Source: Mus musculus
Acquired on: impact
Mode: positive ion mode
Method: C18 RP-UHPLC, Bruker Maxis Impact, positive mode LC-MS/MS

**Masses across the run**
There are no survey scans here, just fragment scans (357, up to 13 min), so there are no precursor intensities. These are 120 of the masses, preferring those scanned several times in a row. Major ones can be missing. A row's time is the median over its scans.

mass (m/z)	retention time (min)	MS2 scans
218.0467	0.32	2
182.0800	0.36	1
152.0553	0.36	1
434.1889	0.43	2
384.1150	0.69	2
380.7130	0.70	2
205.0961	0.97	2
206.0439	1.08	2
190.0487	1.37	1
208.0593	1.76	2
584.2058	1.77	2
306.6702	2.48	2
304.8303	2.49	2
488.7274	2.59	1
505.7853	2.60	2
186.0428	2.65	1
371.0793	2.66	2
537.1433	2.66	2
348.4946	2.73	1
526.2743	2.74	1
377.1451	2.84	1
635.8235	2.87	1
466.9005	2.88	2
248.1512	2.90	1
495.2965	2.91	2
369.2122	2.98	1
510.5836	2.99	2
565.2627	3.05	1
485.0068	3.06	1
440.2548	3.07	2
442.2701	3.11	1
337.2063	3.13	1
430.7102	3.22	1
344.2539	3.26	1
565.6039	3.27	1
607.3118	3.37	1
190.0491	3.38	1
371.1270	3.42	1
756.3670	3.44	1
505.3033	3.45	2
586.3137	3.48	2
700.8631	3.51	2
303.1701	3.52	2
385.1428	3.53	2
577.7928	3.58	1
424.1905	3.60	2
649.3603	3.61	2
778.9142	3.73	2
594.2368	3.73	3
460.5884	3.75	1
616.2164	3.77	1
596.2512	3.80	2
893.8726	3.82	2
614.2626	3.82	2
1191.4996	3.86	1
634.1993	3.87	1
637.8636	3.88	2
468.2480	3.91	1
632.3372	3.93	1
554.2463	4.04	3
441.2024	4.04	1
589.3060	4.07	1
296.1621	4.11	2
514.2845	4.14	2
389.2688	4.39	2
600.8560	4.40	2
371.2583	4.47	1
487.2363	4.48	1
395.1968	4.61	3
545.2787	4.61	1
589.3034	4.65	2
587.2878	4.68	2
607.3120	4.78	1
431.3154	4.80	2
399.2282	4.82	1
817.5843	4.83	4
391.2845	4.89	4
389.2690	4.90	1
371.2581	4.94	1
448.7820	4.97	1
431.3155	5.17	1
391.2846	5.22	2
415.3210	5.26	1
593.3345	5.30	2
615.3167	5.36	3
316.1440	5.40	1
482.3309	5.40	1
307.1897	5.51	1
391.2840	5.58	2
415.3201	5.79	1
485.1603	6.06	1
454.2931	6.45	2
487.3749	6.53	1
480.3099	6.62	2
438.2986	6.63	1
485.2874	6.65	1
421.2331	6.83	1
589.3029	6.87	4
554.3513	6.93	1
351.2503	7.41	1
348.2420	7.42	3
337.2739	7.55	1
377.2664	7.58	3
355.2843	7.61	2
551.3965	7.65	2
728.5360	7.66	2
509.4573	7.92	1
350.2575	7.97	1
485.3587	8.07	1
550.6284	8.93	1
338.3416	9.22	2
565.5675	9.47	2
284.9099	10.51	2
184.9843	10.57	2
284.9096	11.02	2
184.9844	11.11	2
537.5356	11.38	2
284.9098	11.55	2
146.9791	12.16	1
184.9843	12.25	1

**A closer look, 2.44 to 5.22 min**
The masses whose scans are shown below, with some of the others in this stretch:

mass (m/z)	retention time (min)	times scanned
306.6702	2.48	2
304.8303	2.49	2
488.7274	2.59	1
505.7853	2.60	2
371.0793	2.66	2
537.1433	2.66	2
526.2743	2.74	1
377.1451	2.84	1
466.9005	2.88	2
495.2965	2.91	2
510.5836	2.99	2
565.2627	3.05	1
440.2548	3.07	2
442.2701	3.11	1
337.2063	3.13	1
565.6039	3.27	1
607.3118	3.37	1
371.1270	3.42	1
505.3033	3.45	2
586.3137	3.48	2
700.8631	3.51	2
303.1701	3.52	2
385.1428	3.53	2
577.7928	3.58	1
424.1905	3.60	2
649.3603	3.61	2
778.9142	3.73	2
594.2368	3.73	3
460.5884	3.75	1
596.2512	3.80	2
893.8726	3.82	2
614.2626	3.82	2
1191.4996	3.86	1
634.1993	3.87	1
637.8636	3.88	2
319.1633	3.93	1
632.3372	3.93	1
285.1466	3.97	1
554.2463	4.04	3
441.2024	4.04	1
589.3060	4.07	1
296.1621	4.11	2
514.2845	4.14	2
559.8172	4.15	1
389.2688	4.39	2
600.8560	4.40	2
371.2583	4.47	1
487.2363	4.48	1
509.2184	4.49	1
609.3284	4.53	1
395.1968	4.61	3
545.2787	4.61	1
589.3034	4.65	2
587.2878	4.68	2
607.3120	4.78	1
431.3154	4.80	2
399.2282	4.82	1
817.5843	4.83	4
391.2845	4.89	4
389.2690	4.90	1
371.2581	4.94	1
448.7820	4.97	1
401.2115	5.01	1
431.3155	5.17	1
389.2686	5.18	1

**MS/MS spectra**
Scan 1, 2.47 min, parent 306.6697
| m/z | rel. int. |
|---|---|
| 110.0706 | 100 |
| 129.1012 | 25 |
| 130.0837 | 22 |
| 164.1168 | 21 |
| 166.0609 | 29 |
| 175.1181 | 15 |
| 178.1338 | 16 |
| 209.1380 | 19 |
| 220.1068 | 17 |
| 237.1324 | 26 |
No annotation.

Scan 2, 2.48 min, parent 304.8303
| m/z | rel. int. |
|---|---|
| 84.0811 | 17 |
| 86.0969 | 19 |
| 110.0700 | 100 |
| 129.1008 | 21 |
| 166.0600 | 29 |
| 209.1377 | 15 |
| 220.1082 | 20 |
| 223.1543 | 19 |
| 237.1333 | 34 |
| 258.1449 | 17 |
Low-mass fragments fit 86.0969 C5H12N+, 84.0811 C5H10N+. Often a marker: 86.0969 (leucine or isoleucine immonium), 84.0811 (lysine or pipecolate immonium); isomers are possible.

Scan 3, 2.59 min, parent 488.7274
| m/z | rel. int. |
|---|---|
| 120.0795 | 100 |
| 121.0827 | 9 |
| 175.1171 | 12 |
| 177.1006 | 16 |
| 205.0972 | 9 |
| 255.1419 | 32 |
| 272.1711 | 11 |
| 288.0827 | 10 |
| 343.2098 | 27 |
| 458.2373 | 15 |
Low-mass fragments fit 120.0795 C8H10N+. Often a marker: 120.0795 (phenylalanine immonium); isomers are possible.

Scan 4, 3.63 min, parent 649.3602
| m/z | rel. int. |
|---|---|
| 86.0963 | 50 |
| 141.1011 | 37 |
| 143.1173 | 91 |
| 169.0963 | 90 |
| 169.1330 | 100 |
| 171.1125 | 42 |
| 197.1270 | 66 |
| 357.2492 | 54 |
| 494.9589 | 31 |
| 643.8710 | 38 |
Low-mass fragments fit 169.1330 C9H17N2O+, 143.1173 C7H15N2O+, 86.0963 C5H12N+. Often a marker: 86.0963 (leucine or isoleucine immonium); isomers are possible.

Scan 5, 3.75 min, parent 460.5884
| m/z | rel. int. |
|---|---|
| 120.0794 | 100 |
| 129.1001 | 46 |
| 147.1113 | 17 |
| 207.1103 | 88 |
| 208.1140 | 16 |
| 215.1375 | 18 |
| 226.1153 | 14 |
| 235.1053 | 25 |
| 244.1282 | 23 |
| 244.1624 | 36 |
Low-mass fragments fit 147.1113 C6H15N2O2+, 120.0794 C8H10N+. Often a marker: 120.0794 (phenylalanine immonium); isomers are possible.

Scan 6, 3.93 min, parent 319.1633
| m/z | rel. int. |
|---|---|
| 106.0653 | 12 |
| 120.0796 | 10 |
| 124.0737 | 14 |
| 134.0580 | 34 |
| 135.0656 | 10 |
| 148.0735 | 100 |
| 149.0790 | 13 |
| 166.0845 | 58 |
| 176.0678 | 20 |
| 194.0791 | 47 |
Best ion formula, uncertain: C17H23N2O4+. A better scan would help confirm this.

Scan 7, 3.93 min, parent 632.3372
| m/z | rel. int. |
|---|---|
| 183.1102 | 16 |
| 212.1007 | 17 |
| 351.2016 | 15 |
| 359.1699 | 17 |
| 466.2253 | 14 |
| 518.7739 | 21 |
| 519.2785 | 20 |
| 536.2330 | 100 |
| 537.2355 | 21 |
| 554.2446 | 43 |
Best ion formula, uncertain: C30H46N7O8+. The call may need more than this one scan. (p = 0.60).
Fragment ions:
- 183.1102 C7H13N5O+•
- 351.2016 C17H27N4O4+
- 466.2253 C21H32N5O7+
- 519.2785 C26H39N4O7+
- 536.2330 C27H32N6O6+•
- 554.2446 C27H34N6O7+•

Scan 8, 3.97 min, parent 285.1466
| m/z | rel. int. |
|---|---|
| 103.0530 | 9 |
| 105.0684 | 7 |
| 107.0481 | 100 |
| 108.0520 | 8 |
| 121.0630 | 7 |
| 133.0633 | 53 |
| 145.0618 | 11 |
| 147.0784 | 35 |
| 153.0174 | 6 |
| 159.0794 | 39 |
[M+H-H2O]+ of C18H22O4; best candidate, uncertain: Enterodiol, OCC(Cc1cccc(O)c1)C(CO)Cc1cccc(O)c1. (p = 0.65).
Fragment ions:
- 103.0530 C8H7+
- 105.0684 C8H9+
- 107.0481 C7H7O+
- 133.0633 C9H9O+
- 159.0794 C11H11O+
Possible structures (probability):
- Enterodiol, OCC(Cc1cccc(O)c1)C(CO)Cc1cccc(O)c1 as [M+H-H2O]+, p=65%
- Oc1cccc(CC2COCC2Cc2cccc(O)c2)c1 as [M+H]+, p=21%
- other, p=14%

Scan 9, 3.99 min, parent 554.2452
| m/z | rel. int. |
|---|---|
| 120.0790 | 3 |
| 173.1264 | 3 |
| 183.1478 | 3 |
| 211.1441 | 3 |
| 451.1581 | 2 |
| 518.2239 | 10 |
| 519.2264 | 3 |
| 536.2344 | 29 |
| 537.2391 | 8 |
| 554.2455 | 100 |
Formula candidates: C27H35F3N3O6+, score 0.11.

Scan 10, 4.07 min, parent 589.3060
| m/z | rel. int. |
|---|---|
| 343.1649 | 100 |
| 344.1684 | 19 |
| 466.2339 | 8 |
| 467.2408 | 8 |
[M+H]+ of C33H40N4O6; best candidate, uncertain: C=CC1=C(C)C(CC2=NC(=Cc3[nH]c(CC4NC(=O)C(C)=C4CC)c(C)c3CCC(=O)O)C(CCC(=O)O)=C2C)NC1=O. (p = 0.58). Likely class: Tetrapyrroles and derivatives.
Fragment ions:
- 343.1649 C19H23N2O4+
- 466.2339 C31H32NO3+
Possible structures for C33H40N4O6 [M+H]+ (probability):
- C=CC1=C(C)C(CC2=NC(=Cc3[nH]c(CC4NC(=O)C(C)=C4CC)c(C)c3CCC(=O)O)C(CCC(=O)O)=C2C)NC1=O, p=58%
- other, p=42%

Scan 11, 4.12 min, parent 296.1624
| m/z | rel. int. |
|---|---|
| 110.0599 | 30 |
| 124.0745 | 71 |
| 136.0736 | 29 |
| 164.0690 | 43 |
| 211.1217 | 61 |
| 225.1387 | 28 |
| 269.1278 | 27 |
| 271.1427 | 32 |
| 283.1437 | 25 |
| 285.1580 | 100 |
Low-mass fragments fit 110.0599 C6H8NO+.

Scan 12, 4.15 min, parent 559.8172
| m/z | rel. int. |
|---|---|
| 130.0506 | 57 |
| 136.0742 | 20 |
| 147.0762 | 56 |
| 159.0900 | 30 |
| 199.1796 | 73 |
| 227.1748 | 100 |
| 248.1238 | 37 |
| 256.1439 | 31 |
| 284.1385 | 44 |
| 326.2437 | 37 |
Low-mass fragments fit 159.0900 C10H11N2+. Often a marker: 159.0900 (tryptophan immonium); isomers are possible.

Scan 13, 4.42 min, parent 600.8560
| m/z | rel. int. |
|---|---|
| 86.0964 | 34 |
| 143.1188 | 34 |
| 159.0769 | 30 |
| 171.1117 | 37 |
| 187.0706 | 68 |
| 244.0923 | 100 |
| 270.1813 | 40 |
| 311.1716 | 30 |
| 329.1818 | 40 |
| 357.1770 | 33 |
Low-mass fragments fit 86.0964 C5H12N+. Often a marker: 86.0964 (leucine or isoleucine immonium); isomers are possible.

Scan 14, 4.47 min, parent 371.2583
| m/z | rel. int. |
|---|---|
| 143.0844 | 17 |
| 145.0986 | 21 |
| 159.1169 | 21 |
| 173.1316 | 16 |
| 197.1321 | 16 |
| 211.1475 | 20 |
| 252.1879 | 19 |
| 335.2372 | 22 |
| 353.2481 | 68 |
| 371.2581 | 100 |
The ion is C24H35O3+. A better scan would help confirm this.

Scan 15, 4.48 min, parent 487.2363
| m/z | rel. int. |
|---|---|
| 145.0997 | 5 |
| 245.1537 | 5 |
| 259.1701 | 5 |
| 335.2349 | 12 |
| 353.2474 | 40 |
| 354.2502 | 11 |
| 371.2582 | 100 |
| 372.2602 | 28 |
Best ion formula, uncertain: C24H39O8S+. (p = 0.79). Likely class: Steroids and steroid derivatives. A better scan would help confirm this.
Fragment ions:
- 145.0997 C11H13+
- 259.1701 C14H27O2S+
- 353.2474 C21H37O2S+
- 371.2582 C21H39O3S+
Possible structures for C24H38O8S [M+H]+ (probability):
- CC(CCC(=O)O)C1CCC2C3C(OS(=O)(=O)O)CC4CC(=O)CCC4(C)C3CC(O)C12C, p=25%
- other, p=75%

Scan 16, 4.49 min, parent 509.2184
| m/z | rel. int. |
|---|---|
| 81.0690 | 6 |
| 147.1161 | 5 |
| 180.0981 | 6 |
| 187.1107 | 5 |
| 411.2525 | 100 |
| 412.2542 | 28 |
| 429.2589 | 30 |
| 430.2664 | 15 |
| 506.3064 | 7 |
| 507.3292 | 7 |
Likely formula C24H38O8S ([M+Na]+, ion C24H38NaO8S+).

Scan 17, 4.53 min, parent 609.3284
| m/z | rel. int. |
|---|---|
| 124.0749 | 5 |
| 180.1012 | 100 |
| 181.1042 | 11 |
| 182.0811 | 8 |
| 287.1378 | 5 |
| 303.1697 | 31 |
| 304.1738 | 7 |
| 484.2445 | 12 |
Likely formula C33H44N4O7 ([M+H]+, ion C33H45N4O7+). (p = 0.87). Likely class: Tetrapyrroles and derivatives.
Fragment ions:
- 124.0749 C7H10NO+
- 180.1012 C10H14NO2+
- 182.0811 C9H12NO3+
- 287.1378 C16H19N2O3+
- 303.1697 C17H23N2O3+
- 484.2445 C31H34NO4+

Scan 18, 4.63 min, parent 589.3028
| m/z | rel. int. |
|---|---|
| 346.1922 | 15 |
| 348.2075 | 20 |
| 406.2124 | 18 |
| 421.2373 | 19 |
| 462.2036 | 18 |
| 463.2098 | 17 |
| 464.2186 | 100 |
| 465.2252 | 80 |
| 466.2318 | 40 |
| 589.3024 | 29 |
Likely formula C33H40N4O6 ([M+H]+, ion C33H41N4O6+). (p = 0.86). Likely class: Tetrapyrroles and derivatives.
Fragment ions:
- 346.1922 C24H26O2+•
- 348.2075 C24H28O2+•
- 462.2036 C31H28NO3+
- 463.2098 C28H31O6+
- 464.2186 C31H30NO3+
- 465.2252 C28H33O6+
- 466.2318 C26H32N3O5+
- 589.3024 C33H41N4O6+ precursor
Possible structures for C33H40N4O6 [M+H]+ (probability):
- CC=C1C(=CC2=NC(=Cc3[nH]c(CC4NC(=O)C(CC)=C4C)c(C)c3CCC(=O)O)C(CCC(=O)O)=C2C)NC(=O)C1C (in silico), p=13%
- other, p=87%

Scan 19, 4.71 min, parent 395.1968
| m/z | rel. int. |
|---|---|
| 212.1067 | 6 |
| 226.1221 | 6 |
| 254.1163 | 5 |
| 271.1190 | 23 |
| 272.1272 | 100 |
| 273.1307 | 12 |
Best ion formula, uncertain: C23H27N2O4+. A better scan would help confirm this. (p = 0.80).
Fragment ions:
- 212.1067 C14H14NO+
- 226.1221 C15H16NO+
- 254.1163 C16H16NO2+
- 271.1190 C16H17NO3+•
- 272.1272 C16H18NO3+

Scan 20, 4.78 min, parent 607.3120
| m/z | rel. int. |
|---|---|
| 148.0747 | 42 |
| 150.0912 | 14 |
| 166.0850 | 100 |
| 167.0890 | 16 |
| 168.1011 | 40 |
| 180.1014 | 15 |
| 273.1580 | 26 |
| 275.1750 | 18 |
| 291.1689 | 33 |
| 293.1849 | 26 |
Best ion formula, uncertain: C33H43N4O7+. (p = 0.88). Likely class: Tetrapyrroles and derivatives.
Fragment ions:
- 148.0747 C9H10NO+
- 150.0912 C9H12NO+
- 166.0850 C9H12NO2+
- 168.1011 C9H14NO2+
- 180.1014 C10H14NO2+
- 273.1580 C16H21N2O2+
- 275.1750 C16H23N2O2+
- 291.1689 C16H23N2O3+
- 293.1849 C16H25N2O3+

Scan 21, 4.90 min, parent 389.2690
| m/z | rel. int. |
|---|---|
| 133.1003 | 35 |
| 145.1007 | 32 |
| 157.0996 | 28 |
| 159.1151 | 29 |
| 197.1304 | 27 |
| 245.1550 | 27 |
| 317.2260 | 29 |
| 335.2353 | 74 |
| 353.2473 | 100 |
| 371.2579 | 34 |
[M+H-H2O]+ of C24H38O5; best candidate, uncertain: 7-Ketodeoxycholic acid, CC(CCC(=O)O)C1CCC2C3C(=O)CC4CC(O)CCC4(C)C3CC(O)C12C. (p = 0.61). Likely class: Steroids and steroid derivatives.
Fragment ions:
- 133.1003 C10H13+
- 145.1007 C11H13+
- 157.0996 C12H13+
- 159.1151 C12H15+
- 197.1304 C15H17+
- 317.2260 C24H29+
- 335.2353 C24H31O+
- 353.2473 C24H33O2+
- 371.2579 C24H35O3+
Possible structures (probability):
- 7-Ketodeoxycholic acid, CC(CCC(=O)O)C1CCC2C3C(=O)CC4CC(O)CCC4(C)C3CC(O)C12C as [M+H-H2O]+, p=61%
- CC(CCC(=O)O)C1CCC2C3=CCC4CC(O)CCC4(C)C3=CC(O)C21C as [M+H]+, p=4%
- other, p=35%

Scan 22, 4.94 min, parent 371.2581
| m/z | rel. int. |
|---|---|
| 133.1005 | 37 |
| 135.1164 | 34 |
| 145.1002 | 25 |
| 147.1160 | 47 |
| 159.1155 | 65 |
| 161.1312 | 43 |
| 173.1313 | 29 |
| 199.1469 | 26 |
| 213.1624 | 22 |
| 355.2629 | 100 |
Appears at about the same time as scan 21, and the two masses fit one molecule, C24H38O5, as [M+H-H2O]+ there and [M+H-2H2O]+ here. That would make the ion C24H35O3+.
Fragment ions:
- 133.1005 C10H13+
- 135.1164 C10H15+
- 145.1002 C11H13+
- 147.1160 C11H15+
- 159.1155 C12H15+
- 161.1312 C12H17+
- 173.1313 C13H17+
- 199.1469 C15H19+
- 213.1624 C16H21+

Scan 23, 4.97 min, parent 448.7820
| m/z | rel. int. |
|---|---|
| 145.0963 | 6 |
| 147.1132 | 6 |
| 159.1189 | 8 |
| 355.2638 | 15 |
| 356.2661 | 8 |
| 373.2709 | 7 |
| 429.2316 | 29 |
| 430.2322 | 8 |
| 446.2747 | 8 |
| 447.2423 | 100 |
Low-mass fragments fit 145.0963 C6H13N2O2+.

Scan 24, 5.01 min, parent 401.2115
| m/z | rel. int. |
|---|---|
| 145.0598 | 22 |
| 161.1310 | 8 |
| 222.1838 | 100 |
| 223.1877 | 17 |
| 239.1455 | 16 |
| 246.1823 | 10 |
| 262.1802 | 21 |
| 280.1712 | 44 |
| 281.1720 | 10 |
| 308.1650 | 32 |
Likely formula C19H32N2O5S ([M+H]+, ion C19H33N2O5S+). A better scan would help confirm this. (p = 0.72).
Fragment ions:
- 145.0598 C5H9N2O3+
- 161.1310 C12H17+
- 222.1838 C14H24NO+
- 239.1455 C14H23OS+
- 246.1823 C16H24NO+
- 280.1712 C16H26NOS+
- 308.1650 C17H26NO2S+

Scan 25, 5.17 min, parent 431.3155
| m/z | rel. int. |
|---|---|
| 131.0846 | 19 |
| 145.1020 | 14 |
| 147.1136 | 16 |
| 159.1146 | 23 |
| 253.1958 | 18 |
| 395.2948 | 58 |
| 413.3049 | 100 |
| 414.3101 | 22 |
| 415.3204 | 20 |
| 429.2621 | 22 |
The ion is C27H43O4+.

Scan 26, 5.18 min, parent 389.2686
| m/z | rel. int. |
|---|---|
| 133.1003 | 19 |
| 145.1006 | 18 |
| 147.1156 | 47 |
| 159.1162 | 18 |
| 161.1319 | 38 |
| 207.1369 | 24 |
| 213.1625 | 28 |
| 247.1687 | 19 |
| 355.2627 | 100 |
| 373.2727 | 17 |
The ion is C24H37O4+. (p = 1.00). Likely class: Steroids and steroid derivatives.
Fragment ions:
- 133.1003 C10H13+
- 145.1006 C11H13+
- 147.1156 C11H15+
- 159.1162 C12H15+
- 161.1319 C12H17+
- 207.1369 C13H19O2+
- 213.1625 C16H21+
- 247.1687 C16H23O2+

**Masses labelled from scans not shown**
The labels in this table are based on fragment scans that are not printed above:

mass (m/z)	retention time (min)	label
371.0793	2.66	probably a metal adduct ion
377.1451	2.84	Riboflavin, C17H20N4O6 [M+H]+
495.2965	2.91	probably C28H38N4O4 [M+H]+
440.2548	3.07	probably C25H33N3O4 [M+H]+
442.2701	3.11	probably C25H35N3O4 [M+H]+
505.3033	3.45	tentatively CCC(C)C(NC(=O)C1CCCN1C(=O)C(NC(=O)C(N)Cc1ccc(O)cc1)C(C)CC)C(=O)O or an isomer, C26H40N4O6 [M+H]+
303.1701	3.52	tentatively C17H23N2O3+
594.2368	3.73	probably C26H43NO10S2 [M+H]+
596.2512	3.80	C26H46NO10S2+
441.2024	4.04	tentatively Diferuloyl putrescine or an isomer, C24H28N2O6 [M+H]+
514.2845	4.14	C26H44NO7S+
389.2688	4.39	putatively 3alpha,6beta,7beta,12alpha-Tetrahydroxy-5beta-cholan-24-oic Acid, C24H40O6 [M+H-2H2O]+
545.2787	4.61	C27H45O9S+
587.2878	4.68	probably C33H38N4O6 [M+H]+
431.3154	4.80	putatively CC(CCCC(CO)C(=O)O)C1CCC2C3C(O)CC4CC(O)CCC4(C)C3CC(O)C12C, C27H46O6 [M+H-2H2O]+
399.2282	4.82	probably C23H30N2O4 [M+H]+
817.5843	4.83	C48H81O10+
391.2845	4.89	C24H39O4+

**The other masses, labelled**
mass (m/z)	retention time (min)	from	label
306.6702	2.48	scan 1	unassigned
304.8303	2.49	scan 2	unassigned
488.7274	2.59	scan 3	unassigned
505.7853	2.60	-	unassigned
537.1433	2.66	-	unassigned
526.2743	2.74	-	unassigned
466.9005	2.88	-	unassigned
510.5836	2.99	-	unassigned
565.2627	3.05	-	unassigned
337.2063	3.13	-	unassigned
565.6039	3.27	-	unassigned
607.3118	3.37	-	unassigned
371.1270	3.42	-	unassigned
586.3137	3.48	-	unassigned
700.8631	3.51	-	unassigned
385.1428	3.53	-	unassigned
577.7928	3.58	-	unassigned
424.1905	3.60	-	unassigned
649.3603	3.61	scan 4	unassigned
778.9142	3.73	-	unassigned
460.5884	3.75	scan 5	unassigned
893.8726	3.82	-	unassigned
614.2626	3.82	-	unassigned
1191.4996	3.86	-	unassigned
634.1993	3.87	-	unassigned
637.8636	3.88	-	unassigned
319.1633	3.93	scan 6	tentatively C17H23N2O4+
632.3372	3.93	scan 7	tentatively C30H46N7O8+
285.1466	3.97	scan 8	tentatively Enterodiol, C18H22O4 [M+H-H2O]+
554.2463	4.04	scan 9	unassigned
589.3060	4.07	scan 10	tentatively C=CC1=C(C)C(CC2=NC(=Cc3[nH]c(CC4NC(=O)C(C)=C4CC)c(C)c3CCC(=O)O)C(CCC(=O)O)=C2C)NC1=O, C33H40N4O6 [M+H]+
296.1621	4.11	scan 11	unassigned
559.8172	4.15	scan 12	unassigned
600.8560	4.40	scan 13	unassigned
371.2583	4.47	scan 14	probably C24H35O3+
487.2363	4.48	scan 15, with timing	probably [M+H]+ of the molecule that gives 509.2184 (C24H38O8S)
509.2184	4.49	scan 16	probably C24H38O8S [M+Na]+
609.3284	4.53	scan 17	probably C33H44N4O7 [M+H]+
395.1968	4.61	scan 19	tentatively C23H27N2O4+
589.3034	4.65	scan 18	probably C33H40N4O6 [M+H]+
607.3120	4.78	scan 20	tentatively C33H43N4O7+
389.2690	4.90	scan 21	tentatively 7-Ketodeoxycholic acid, C24H38O5 [M+H-H2O]+
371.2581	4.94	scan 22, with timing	probably [M+H-2H2O]+ of the molecule that gives 389.2690 (tentatively 7-Ketodeoxycholic acid)
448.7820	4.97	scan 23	unassigned
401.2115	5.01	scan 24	probably C19H32N2O5S [M+H]+
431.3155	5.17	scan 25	probably C27H43O4+
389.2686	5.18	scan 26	C24H37O4+

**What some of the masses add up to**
- At 4.49 min, 2 masses probably come from one molecule, C24H38O8S: 509.2184 [M+Na]+ and 487.2363 [M+H]+.
- At 4.90 min, 2 masses probably come from one molecule, tentatively 7-Ketodeoxycholic acid (C24H38O5): 389.2690 [M+H-H2O]+ and 371.2581 [M+H-2H2O]+.